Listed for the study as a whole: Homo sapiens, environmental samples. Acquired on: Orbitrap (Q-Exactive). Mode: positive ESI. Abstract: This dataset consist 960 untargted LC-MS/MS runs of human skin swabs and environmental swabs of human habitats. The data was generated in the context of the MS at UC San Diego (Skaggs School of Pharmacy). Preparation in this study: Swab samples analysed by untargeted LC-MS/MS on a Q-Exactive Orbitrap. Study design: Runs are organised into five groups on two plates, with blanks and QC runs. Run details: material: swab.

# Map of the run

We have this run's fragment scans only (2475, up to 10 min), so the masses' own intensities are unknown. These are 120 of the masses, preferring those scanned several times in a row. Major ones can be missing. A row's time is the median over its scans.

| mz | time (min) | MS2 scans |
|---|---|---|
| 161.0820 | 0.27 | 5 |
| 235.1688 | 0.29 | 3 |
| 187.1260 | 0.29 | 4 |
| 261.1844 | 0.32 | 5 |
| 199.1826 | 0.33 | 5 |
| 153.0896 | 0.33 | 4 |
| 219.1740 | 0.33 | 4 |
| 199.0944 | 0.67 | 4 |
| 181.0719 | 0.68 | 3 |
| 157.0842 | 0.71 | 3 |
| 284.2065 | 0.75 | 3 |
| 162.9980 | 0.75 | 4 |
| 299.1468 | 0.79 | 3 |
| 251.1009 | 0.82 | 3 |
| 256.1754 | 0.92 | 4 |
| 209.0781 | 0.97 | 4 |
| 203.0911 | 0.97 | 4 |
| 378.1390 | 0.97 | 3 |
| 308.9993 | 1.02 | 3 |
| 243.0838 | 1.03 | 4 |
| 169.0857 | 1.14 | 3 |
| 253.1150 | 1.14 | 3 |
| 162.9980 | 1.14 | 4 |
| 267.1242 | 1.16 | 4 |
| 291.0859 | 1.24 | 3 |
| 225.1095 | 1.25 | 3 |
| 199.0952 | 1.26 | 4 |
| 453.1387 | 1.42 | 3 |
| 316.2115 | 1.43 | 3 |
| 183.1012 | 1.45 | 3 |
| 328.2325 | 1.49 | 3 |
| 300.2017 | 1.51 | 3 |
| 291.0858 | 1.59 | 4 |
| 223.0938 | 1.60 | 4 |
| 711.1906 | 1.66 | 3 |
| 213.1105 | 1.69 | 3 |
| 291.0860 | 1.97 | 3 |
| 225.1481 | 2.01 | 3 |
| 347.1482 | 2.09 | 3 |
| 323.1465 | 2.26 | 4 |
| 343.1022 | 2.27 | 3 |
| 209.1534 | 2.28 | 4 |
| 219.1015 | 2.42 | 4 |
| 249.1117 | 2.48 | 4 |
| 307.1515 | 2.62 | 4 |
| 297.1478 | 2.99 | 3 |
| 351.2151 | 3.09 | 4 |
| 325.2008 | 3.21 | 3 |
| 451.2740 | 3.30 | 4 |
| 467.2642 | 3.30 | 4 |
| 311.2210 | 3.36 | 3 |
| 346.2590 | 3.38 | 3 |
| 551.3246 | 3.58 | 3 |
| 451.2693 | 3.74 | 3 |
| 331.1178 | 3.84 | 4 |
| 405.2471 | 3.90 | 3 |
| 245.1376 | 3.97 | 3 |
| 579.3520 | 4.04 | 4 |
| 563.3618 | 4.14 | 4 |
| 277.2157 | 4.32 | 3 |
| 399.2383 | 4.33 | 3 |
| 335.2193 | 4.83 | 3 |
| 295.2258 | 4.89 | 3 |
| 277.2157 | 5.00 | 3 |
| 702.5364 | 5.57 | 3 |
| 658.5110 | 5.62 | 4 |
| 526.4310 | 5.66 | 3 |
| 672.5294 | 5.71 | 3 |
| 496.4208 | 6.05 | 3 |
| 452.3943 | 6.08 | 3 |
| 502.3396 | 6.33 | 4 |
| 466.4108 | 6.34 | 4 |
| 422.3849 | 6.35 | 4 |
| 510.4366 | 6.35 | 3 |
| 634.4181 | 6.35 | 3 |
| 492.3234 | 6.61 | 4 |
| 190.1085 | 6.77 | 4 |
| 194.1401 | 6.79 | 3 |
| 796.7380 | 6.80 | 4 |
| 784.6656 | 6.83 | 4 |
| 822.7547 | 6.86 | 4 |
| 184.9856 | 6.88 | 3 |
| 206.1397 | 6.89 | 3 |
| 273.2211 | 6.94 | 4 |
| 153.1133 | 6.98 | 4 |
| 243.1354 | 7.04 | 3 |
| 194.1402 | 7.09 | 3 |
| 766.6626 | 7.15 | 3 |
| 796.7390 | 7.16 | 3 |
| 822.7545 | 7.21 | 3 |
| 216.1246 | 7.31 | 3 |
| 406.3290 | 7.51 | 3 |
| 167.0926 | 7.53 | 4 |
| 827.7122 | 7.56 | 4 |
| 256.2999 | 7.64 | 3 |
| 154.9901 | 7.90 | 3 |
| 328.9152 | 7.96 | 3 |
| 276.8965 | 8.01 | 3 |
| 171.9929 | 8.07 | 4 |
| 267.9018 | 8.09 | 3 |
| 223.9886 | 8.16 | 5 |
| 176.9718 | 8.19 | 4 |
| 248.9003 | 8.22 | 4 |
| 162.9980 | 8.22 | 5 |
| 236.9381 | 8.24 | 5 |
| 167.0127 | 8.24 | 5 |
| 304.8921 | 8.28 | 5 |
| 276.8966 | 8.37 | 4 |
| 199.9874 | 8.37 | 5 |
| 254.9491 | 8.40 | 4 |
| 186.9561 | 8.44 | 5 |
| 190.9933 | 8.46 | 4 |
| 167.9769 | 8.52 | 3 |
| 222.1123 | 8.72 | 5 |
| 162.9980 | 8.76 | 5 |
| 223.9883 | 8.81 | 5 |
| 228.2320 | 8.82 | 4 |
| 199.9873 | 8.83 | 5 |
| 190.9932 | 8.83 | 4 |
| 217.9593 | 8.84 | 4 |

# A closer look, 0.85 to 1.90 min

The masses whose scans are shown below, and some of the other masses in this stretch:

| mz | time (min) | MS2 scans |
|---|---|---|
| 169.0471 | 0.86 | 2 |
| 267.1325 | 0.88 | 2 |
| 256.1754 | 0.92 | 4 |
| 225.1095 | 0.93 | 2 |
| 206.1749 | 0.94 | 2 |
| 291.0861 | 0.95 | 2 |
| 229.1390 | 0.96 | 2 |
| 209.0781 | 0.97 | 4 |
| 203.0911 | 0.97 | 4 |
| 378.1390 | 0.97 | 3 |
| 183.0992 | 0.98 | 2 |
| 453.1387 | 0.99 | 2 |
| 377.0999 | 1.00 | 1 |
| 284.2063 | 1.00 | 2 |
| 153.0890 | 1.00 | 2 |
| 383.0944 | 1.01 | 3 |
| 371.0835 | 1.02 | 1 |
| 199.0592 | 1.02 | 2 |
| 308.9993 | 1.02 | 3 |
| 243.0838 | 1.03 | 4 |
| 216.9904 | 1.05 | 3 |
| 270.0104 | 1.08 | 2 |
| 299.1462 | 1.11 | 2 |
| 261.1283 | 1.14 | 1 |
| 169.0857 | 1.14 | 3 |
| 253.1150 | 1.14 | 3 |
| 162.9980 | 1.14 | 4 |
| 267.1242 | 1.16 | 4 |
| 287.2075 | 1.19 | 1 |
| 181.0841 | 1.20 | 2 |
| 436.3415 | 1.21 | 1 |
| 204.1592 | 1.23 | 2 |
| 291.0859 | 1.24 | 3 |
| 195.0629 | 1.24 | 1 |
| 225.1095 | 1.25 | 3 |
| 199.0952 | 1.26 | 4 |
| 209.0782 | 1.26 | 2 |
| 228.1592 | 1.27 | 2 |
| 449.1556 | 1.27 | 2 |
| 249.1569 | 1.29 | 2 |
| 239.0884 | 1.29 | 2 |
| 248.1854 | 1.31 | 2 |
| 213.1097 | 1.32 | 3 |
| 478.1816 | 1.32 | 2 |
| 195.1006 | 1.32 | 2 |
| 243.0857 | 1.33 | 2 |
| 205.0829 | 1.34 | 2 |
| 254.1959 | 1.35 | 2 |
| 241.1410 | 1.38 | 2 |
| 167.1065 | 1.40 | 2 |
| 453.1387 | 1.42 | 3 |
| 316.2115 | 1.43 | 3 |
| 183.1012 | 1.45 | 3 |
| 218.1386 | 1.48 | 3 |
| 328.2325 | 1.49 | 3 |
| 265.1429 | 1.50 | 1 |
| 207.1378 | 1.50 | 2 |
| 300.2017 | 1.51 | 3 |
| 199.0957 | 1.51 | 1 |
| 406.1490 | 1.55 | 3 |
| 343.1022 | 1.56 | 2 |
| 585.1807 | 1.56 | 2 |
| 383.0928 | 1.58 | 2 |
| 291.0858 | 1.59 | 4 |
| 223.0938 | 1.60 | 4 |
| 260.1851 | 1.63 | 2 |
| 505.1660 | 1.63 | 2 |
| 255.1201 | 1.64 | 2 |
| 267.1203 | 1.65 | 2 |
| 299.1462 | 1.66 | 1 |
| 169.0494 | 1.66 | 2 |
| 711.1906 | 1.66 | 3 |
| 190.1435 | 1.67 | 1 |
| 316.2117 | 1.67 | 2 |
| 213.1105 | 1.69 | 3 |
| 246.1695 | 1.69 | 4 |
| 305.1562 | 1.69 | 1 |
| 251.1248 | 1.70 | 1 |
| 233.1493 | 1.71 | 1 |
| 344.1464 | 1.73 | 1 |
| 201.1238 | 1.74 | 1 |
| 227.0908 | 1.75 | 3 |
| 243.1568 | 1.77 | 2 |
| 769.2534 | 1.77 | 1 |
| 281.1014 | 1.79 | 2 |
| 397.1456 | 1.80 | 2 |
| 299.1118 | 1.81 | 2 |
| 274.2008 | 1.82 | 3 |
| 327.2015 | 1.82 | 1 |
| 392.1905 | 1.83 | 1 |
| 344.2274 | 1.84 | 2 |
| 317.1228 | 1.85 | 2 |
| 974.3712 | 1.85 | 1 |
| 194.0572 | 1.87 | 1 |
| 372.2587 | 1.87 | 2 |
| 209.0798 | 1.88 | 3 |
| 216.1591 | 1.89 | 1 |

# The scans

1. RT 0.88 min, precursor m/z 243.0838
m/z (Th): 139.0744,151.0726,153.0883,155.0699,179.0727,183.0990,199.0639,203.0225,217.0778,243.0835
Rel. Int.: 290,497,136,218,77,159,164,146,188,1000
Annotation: The ion is C9H16NaO6+. This ion alone may not settle the call.

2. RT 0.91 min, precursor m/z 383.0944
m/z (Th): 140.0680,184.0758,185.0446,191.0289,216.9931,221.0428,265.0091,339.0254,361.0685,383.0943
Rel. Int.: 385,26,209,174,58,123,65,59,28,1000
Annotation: The ion is C15H20NaO10+. This scan alone may not settle the call.

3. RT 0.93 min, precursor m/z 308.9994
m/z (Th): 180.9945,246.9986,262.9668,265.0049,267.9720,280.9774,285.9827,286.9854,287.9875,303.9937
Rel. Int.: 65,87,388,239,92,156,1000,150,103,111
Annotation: Probably not a sample metabolite as such: iron adduct ion, FeC11H13N2O3S+. Confidence 0.74.

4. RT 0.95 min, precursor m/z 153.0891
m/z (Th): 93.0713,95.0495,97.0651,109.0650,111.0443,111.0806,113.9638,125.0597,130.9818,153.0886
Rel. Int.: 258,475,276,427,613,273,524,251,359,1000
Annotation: Small ions: 125.0597 C7H9O2+, 111.0806 C7H11O+, 109.0650 C7H9O+, 97.0651 C6H9O+, 95.0495 C6H7O+.

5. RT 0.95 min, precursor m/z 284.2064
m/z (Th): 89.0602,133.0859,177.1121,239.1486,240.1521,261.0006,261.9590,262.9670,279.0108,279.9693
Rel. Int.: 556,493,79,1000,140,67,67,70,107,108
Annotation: Likely formula C12H26O6 ([M+NH4]+, ion C12H30NO6+). This scan alone may not settle the call. Confidence 0.79.
Fragment ions:
- 89.0602 C4H9O2+
- 133.0859 C6H13O3+
- 239.1486 C10H23O6+

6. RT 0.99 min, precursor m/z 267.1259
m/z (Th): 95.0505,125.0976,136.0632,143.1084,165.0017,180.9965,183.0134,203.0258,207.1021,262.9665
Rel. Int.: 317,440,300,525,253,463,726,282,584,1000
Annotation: No confident match or formula.

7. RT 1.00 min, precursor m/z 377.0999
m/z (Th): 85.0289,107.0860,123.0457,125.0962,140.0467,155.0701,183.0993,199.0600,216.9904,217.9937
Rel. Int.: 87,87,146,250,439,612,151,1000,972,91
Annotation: Small ions: 107.0860 C8H11+, 85.0289 C4H5O2+.

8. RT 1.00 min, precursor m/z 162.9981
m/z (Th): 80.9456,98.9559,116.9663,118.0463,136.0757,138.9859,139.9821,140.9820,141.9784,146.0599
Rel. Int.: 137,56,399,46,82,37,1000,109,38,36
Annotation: Reads as inorganic or metal-containing ion. Confidence 0.80.

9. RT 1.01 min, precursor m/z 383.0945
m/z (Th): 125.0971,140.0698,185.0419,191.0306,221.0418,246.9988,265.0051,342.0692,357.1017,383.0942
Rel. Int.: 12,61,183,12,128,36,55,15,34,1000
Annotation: [M+Na]+ of C15H20O10; a weak lead is COC(=O)c1cc(O)c(OC2OC(CO)C(O)C(O)C2O)c(OC)c1 or something close to it. Confidence 0.51.
Fragment ions:
- 185.0419 C6H10NaO5+
- 221.0418 C9H10NaO5+
- 383.0942 precursor

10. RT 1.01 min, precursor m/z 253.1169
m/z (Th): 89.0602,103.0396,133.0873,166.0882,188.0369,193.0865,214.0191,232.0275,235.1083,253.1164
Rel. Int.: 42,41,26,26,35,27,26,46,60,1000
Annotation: Small ions: 103.0396 C4H7O3+, 89.0602 C4H9O2+. Often a marker: 89.0602 (polyethylene glycol unit); isomers are possible.

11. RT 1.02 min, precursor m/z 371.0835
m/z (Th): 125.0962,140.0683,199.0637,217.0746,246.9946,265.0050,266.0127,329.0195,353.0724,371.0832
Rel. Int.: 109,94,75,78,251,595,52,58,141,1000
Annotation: Losses from the precursor: H2O to 353.0724.

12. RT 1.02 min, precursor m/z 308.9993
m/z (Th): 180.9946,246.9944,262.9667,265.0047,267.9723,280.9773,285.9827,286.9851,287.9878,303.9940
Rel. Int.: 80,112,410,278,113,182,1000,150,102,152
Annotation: Probably not a sample metabolite as such: iron adduct ion, FeC11H13N2O3S+. Confidence 0.74.

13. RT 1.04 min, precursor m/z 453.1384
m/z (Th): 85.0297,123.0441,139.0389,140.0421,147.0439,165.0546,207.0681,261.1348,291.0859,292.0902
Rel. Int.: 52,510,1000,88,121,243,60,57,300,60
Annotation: [M+H]+ of C21H24O11; a weak lead is Catechin 7-O-glucopyranoside, OCC1OC(Oc2cc(O)c3c(c2)OC(c2ccc(O)c(O)c2)C(O)C3)C(O)C(O)C1O or something close to it. Confidence 0.50. Class: Flavonoids.
Fragment ions:
- 123.0441 C7H7O2+
- 139.0389 C7H7O3+
- 147.0439 C9H7O2+
- 165.0546 C9H9O3+
- 291.0859 C15H15O6+

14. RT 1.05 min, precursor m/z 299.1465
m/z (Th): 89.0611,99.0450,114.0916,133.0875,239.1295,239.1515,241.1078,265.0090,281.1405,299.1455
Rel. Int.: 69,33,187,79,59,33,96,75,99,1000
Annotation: Best ion formula, uncertain: C13H24NaO6+. This scan alone may not settle the call.

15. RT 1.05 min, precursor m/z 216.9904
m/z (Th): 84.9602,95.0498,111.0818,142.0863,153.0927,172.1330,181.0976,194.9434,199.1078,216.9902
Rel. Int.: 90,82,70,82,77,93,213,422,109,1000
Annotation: No annotation.

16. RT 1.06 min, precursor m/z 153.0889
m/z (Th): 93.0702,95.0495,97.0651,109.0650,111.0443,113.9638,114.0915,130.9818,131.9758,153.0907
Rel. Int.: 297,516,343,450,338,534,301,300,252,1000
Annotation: Small ions: 109.0650 C7H9O+, 97.0651 C6H9O+, 95.0495 C6H7O+.

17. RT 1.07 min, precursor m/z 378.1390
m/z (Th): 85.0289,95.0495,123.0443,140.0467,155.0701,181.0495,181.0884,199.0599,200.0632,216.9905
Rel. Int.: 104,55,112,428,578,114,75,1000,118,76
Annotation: Comes out with scan 9, and together they fit one molecule, C15H20O10, as [M+Na]+ there and [M+NH4]+ here. Going by this scan only: Glucosyringic acid, COc1cc(C(=O)O)cc(OC)c1OC1OC(CO)C(O)C(O)C1O or a close isomer (C15H20O10, [M+NH4]+). Confidence 0.94. Class: Tannins.
Fragment ions:
- 85.0289 C4H5O2+
- 95.0495 C6H7O+
- 123.0443 C7H7O2+
- 140.0467 C7H8O3+•
- 155.0701 C8H11O3+
- 181.0495 C9H9O4+
- 199.0599 C9H11O5+
Possible structures for C15H20O10 [M+NH4]+ (probability):
- Glucosyringic acid, COc1cc(C(=O)O)cc(OC)c1OC1OC(CO)C(O)C(O)C1O, p=0.40
- Benzoic acid + 1O, 2MeO, O-Hex, COc1cc(C(=O)OC2OC(CO)C(O)C(O)C2O)cc(OC)c1O, p=0.12
- not listed, p=0.48

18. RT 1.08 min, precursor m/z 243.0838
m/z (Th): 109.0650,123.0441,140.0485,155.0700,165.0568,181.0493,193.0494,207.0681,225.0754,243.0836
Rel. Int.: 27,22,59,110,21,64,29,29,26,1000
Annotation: The ion is C9H16NaO6+. This ion alone may not settle the call.

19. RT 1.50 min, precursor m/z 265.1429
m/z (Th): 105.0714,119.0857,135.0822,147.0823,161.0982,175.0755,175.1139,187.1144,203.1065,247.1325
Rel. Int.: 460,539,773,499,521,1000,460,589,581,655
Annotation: Losses from the precursor: H2O to 247.1325, C6H10O4 to 119.0857. Small ions: 119.0857 C9H11+.

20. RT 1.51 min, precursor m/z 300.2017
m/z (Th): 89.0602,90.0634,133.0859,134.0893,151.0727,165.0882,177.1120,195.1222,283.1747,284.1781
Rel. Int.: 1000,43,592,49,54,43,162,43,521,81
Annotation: [M+NH4]+ of C12H26O7: Hexaethylene glycol, OCCOCCOCCOCCOCCOCCO. Confidence 0.93. Class: Organooxygen compounds.
Fragment ions:
- 89.0602 C4H9O2+ (*CCOCCO)
- 133.0859 C6H13O3+ (*CCOCCOCCO)
- 195.1222 C8H19O5+ (*OCCOCCOCCOCCO)
- 283.1747 C12H27O7+
Possible structures for C12H26O7 [M+NH4]+ (probability):
- Hexaethylene glycol, OCCOCCOCCOCCOCCOCCO, p=0.93
- not listed, p=0.07

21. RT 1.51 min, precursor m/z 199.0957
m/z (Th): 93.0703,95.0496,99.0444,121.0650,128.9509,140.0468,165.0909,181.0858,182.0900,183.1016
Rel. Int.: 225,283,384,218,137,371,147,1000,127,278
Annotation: The ion is C10H15O4+. Confidence 1.00.
Fragment ions:
- 93.0703 C7H9+
- 95.0496 C6H7O+
- 99.0444 C5H7O2+
- 121.0650 C8H9O+
- 140.0468 C7H8O3+•
- 181.0858 C10H13O3+

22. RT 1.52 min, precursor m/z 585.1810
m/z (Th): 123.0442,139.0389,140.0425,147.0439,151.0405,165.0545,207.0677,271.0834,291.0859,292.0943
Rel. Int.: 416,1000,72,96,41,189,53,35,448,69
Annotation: Likely formula C26H32O15 ([M+H]+, ion C26H33O15+). Confidence 0.98. Class: Flavonoids.
Fragment ions:
- 123.0442 C7H7O2+
- 139.0389 C7H7O3+
- 147.0439 C9H7O2+
- 165.0545 C9H9O3+
- 291.0859 C15H15O6+

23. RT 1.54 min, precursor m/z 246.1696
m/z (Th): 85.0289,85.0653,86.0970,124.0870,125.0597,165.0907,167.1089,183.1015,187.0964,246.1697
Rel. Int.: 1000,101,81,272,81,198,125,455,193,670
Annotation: Best ion formula, uncertain: C12H24NO4+. Confidence 0.82.
Fragment ions:
- 85.0289 C4H5O2+
- 85.0653 C5H9O+
- 86.0970 C5H12N+
- 125.0597 C7H9O2+
- 165.0907 C10H13O2+
- 183.1015 C10H15O3+
- 187.0964 C9H15O4+
- 246.1697 precursor

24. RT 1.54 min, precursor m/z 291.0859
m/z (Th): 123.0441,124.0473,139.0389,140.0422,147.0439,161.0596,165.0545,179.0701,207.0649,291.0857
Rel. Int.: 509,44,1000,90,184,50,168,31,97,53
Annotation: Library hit: epicatechin; C15H14O6; [M+H]+; Oc1ccc(C2Oc3cc(O)cc(O)c3CC2O)cc1O. Could also be 3`,4,4`,5,7-Pentahydroxyflavan (Oc1cc(O)c2c(c1)OC(c1ccc(O)c(O)c1)CC2O). Belongs to Flavonoids.
Fragment ions:
- 123.0441 C7H7O2+
- 139.0389 C7H7O3+
- 147.0439 C9H7O2+
- 161.0596 C10H9O2+
- 165.0545 C9H9O3+
- 179.0701 C10H11O3+
- 207.0649 C11H11O4+
- 291.0857 precursor

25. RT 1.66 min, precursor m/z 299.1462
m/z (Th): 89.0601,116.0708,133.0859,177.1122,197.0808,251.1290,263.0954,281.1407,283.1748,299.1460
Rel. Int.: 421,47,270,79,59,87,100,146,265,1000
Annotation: Likely formula C13H24O6 ([M+Na]+, ion C13H24NaO6+). This scan alone may not settle the call. Confidence 0.85.
Fragment ions:
- 89.0601 C4H9O2+
- 133.0859 C6H13O3+
- 177.1122 C8H17O4+
- 197.0808 C10H13O4+
- 299.1460 precursor

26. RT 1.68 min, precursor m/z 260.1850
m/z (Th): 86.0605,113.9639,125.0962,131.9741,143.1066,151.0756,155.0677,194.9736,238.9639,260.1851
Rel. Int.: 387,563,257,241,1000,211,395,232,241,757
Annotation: Best ion formula, uncertain: C13H26NO4+. Confidence 0.78.
Fragment ions:
- 143.1066 C8H15O2+
- 260.1851 precursor

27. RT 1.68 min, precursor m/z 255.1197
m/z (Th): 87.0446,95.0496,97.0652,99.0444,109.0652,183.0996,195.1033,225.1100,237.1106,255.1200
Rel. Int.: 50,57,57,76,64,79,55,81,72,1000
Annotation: Best ion formula, uncertain: C11H20NaO5+. This ion alone may not settle the call.

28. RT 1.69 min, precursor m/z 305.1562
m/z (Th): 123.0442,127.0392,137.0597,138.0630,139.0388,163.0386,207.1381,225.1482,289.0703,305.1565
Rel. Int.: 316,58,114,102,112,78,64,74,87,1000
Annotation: [M+Na]+ of C12H26O7; best candidate, uncertain: Hexaethylene glycol, OCCOCCOCCOCCOCCOCCO. This ion alone may not settle the call. Confidence 0.62.
Fragment ions:
- 123.0442 C7H7O2+
- 127.0392 C6H7O3+
- 137.0597 C8H9O2+
- 139.0388 C7H7O3+
- 305.1565 precursor

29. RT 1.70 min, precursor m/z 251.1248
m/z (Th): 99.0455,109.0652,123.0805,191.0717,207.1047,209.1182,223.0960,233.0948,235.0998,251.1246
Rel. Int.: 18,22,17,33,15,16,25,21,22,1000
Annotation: Best ion formula, uncertain: C12H20NaO4+. This scan alone may not settle the call.

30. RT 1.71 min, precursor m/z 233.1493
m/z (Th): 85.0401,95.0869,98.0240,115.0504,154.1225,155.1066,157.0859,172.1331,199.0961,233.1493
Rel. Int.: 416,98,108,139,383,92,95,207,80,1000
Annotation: Likely formula C10H20N2O4 ([M+H]+, ion C10H21N2O4+). Confidence 0.81.
Fragment ions:
- 85.0401 C3H5N2O+
- 98.0240 C4H4NO2+
- 115.0504 C4H7N2O2+
- 154.1225 C9H16NO+
- 155.1066 C9H15O2+
- 157.0859 C8H13O3+
- 172.1331 C9H18NO2+
- 233.1493 precursor

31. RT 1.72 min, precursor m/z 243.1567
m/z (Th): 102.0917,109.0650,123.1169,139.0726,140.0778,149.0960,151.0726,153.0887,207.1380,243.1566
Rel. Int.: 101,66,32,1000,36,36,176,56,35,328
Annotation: Best ion formula, uncertain: C11H24NaO4+. This ion alone may not settle the call. Confidence 0.60.
Fragment ions:
- 109.0650 C7H9O+
- 139.0726 C6H12NaO2+
- 153.0887 C7H14NaO2+
- 243.1566 precursor

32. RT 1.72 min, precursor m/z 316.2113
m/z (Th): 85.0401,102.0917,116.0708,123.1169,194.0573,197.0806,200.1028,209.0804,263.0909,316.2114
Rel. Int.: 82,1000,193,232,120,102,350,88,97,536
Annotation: Likely formula C16H29NO5 ([M+H]+, ion C16H30NO5+). Confidence 0.84.
Fragment ions:
- 102.0917 C5H12NO+
- 116.0708 C5H10NO2+
- 123.1169 C9H15+
- 316.2114 precursor
Possible structures for C16H29NO5 [M+H]+ (probability):
- COC(=O)CCC(=O)OCCN1C(C)(C)CC(O)CC1(C)C, p=0.13
- not listed, p=0.87

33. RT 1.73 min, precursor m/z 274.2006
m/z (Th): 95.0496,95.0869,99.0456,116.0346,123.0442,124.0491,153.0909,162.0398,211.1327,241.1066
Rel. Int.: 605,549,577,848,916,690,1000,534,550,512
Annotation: Best ion formula, uncertain: C14H28NO4+. This scan alone may not settle the call.

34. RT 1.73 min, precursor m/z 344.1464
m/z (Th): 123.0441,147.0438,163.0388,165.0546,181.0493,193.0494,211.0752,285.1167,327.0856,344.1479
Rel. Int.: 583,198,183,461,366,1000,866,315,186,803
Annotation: Probably not a sample metabolite as such: calcium adduct ion, CaC13H26N3O5+. Confidence 0.60.

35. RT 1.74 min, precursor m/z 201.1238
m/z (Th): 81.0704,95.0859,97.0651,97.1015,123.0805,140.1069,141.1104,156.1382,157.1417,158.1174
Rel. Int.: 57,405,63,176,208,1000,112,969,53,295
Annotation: Best ion formula, uncertain: C9H17N2O3+. This scan alone may not settle the call. Confidence 0.80.
Fragment ions:
- 81.0704 C6H9+
- 95.0859 C7H11+
- 97.0651 C6H9O+
- 97.1015 C7H13+
- 140.1069 C8H14NO+
- 158.1174 C8H16NO2+

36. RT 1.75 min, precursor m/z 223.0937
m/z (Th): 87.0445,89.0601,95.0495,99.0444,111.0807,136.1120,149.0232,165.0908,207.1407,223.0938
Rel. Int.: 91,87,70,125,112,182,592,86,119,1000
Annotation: The ion is C10H16NaO4+. This scan alone may not settle the call.

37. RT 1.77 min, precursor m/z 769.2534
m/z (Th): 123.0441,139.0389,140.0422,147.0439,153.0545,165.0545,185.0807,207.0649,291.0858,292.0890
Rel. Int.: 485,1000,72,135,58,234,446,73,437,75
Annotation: Best ion formula, uncertain: C35H45O19+. Confidence 0.67.
Fragment ions:
- 123.0441 C7H7O2+
- 139.0389 C7H7O3+
- 147.0439 C9H7O2+
- 153.0545 C8H9O3+
- 165.0545 C9H9O3+
- 185.0807 C9H13O4+
- 207.0649 C11H11O4+
- 291.0858 C15H15O6+

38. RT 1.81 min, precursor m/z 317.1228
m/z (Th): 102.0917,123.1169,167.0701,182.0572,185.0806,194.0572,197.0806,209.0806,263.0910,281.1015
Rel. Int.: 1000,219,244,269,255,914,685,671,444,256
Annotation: Likely formula C14H20O8 ([M+H]+, ion C14H21O8+). Confidence 0.95.
Fragment ions:
- 123.1169 C9H15+
- 167.0701 C9H11O3+
- 182.0572 C9H10O4+•
- 185.0806 C9H13O4+
- 194.0572 C10H10O4+•
- 197.0806 C10H13O4+
- 209.0806 C11H13O4+
- 263.0910 C14H15O5+
- 281.1015 C14H17O6+

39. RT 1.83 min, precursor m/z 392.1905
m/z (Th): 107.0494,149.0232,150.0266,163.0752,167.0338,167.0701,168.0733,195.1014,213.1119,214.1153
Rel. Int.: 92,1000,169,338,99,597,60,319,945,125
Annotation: [M+NH4]+ of C17H26O9; a weak lead is Dihydrosyringin, COc1cc(CCCO)cc(OC)c1OC1OC(CO)C(O)C(O)C1O or something close to it. Confidence 0.62. Class: Organooxygen compounds.
Fragment ions:
- 107.0494 C7H7O+
- 149.0232 C8H5O3+
- 163.0752 C10H11O2+
- 167.0338 C8H7O4+
- 167.0701 C9H11O3+
- 195.1014 C11H15O3+
- 213.1119 C11H17O4+

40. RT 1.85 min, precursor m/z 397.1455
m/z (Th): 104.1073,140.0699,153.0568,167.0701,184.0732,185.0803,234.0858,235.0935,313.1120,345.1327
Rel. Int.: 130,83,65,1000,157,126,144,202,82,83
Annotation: Appears at about the same time as scan 39, and together they fit one molecule, C17H26O9, as [M+NH4]+ there and [M+Na]+ here. Without that clue: Losses from the precursor: C6H10O5 to 235.0935. Small ions: 104.1073 C5H14NO+.

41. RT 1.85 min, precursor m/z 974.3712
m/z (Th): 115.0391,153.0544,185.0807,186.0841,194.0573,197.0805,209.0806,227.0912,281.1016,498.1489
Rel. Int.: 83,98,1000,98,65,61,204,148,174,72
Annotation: Best ion formula, uncertain: C40H64NO26+. Confidence 0.67.
Fragment ions:
- 115.0391 C5H7O3+
- 153.0544 C8H9O3+
- 185.0807 C9H13O4+
- 197.0805 C10H13O4+
- 209.0806 C11H13O4+
- 227.0912 C11H15O5+
- 281.1016 C14H17O6+
- 498.1489 C36H20NO2+

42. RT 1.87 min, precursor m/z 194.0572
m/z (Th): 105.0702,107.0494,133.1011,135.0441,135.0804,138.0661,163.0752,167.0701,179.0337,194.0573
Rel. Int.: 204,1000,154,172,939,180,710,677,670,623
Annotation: Small ions: 138.0661 C6H8N3O+.

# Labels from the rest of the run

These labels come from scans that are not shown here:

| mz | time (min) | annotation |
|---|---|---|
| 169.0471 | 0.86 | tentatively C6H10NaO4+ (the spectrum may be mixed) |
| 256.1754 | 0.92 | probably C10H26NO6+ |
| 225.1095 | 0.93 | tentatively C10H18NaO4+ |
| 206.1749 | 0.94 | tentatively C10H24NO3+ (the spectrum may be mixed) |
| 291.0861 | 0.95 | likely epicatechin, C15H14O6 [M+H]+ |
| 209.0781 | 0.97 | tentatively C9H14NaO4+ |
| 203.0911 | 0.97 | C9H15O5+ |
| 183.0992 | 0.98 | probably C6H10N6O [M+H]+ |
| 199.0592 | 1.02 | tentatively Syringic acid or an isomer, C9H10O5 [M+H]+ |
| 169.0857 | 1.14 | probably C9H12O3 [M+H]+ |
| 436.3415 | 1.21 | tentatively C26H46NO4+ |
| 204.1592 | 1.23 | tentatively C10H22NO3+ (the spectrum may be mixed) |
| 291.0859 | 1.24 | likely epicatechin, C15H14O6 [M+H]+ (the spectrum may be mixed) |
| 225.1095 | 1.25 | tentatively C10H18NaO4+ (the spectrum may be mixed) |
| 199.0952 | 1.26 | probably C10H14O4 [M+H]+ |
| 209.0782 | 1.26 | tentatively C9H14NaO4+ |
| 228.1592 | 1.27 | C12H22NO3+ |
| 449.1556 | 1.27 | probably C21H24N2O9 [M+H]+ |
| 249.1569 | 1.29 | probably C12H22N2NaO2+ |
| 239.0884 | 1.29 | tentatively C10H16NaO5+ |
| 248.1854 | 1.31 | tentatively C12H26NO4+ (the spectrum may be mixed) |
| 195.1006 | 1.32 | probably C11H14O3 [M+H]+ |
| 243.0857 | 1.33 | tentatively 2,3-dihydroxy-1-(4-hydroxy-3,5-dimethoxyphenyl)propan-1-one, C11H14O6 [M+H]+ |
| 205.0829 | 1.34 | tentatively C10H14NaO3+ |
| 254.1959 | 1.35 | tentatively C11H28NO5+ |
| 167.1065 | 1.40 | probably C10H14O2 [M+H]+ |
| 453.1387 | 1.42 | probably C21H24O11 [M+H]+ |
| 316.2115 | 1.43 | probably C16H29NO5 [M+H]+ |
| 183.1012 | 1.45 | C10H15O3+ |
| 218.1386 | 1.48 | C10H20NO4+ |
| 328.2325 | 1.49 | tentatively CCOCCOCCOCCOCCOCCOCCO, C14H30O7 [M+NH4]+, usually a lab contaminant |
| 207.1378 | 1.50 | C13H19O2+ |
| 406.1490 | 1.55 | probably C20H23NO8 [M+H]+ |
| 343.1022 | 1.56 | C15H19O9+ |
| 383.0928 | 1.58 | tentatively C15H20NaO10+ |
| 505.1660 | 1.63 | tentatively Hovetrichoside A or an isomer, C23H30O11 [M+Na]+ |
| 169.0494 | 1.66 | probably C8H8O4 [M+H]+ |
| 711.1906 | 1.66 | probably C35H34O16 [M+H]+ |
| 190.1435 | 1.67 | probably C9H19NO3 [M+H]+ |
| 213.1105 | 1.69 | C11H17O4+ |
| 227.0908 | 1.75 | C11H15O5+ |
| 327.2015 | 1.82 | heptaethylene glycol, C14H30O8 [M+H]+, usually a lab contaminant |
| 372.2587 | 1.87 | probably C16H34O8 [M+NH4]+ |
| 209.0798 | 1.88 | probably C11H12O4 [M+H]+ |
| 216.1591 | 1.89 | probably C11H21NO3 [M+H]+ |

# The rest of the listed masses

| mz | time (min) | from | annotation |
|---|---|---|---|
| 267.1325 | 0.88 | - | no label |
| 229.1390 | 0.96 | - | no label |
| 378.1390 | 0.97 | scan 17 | Glucosyringic acid or an isomer, C15H20O10 [M+NH4]+ |
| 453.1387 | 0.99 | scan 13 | tentatively Catechin 7-O-glucopyranoside or an isomer, C21H24O11 [M+H]+ |
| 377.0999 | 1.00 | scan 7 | no label |
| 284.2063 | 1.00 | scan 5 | probably C12H26O6 [M+NH4]+ |
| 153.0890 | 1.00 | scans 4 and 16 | no label |
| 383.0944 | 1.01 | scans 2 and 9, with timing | tentatively COC(=O)c1cc(O)c(OC2OC(CO)C(O)C(O)C2O)c(OC)c1 or an isomer, C15H20O10 [M+Na]+, though it may just be [M+Na]+ of the molecule that gives 378.1390 (Glucosyringic acid or an isomer) |
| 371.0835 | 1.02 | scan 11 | no label |
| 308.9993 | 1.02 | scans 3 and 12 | probably an iron adduct ion |
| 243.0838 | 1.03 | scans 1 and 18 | probably C9H16NaO6+ |
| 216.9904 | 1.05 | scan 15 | no label |
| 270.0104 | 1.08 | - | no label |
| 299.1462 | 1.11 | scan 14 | tentatively C13H24NaO6+ |
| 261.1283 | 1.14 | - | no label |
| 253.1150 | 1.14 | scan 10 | no label |
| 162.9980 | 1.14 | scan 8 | probably an inorganic or metal-containing ion |
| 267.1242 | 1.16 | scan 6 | no label |
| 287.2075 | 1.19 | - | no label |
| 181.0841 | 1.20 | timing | probably [M+H-H2O]+ of the molecule that gives 199.0952 (C10H14O4) |
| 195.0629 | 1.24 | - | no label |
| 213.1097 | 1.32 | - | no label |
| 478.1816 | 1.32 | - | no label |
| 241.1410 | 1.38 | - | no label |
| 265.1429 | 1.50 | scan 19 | no label |
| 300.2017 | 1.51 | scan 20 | Hexaethylene glycol, C12H26O7 [M+NH4]+, usually a lab contaminant |
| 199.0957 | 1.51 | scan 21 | C10H15O4+ |
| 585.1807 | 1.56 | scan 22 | probably C26H32O15 [M+H]+ |
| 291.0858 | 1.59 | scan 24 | putatively epicatechin or an isomer, C15H14O6 [M+H]+ |
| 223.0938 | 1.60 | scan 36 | probably C10H16NaO4+ |
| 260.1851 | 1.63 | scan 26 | tentatively C13H26NO4+ |
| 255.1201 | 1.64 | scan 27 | tentatively C11H20NaO5+ |
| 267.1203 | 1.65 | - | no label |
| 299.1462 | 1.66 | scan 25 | probably C13H24O6 [M+Na]+ |
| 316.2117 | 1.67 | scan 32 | probably C16H29NO5 [M+H]+ |
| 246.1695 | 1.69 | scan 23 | tentatively C12H24NO4+ |
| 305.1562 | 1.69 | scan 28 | tentatively Hexaethylene glycol, C12H26O7 [M+Na]+, usually a lab contaminant |
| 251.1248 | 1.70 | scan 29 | tentatively C12H20NaO4+ |
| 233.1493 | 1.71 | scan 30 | probably C10H20N2O4 [M+H]+ |
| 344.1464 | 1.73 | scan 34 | probably a calcium adduct ion |
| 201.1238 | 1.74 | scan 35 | tentatively C9H17N2O3+ |
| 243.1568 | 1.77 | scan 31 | tentatively C11H24NaO4+ |
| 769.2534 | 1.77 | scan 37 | tentatively C35H45O19+ |
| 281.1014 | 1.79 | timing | probably [M+H-2H2O]+ of the molecule that gives 317.1228 (C14H20O8) |
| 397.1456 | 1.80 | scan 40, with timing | probably [M+Na]+ of the molecule that gives 392.1905 (tentatively Dihydrosyringin or an isomer) |
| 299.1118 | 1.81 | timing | probably [M+H-H2O]+ of the molecule that gives 317.1228 (C14H20O8) |
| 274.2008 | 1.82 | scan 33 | tentatively C14H28NO4+ |
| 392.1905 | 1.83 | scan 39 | tentatively Dihydrosyringin or an isomer, C17H26O9 [M+NH4]+ |
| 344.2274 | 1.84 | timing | probably [M+NH4]+ of the molecule that gives 327.2015 (heptaethylene glycol), usually a lab contaminant |
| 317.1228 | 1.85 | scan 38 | probably C14H20O8 [M+H]+ |
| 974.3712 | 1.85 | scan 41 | tentatively C40H64NO26+ |
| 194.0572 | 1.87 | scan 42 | no label |

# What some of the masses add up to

- At 1.26 min, 2 masses probably come from one molecule, C10H14O4: 199.0952 [M+H]+ and 181.0841 [M+H-H2O]+.
- At 1.82 min, 2 masses probably come from one molecule, heptaethylene glycol (C14H30O8), usually a lab contaminant: 327.2015 [M+H]+ and 344.2274 [M+NH4]+.
- At 1.83 min, 2 masses probably come from one molecule, tentatively Dihydrosyringin or an isomer (C17H26O9): 392.1905 [M+NH4]+ and 397.1456 [M+Na]+.
- At 1.85 min, 3 masses probably come from one molecule, C14H20O8: 317.1228 [M+H]+, 299.1118 [M+H-H2O]+ and 281.1014 [M+H-2H2O]+.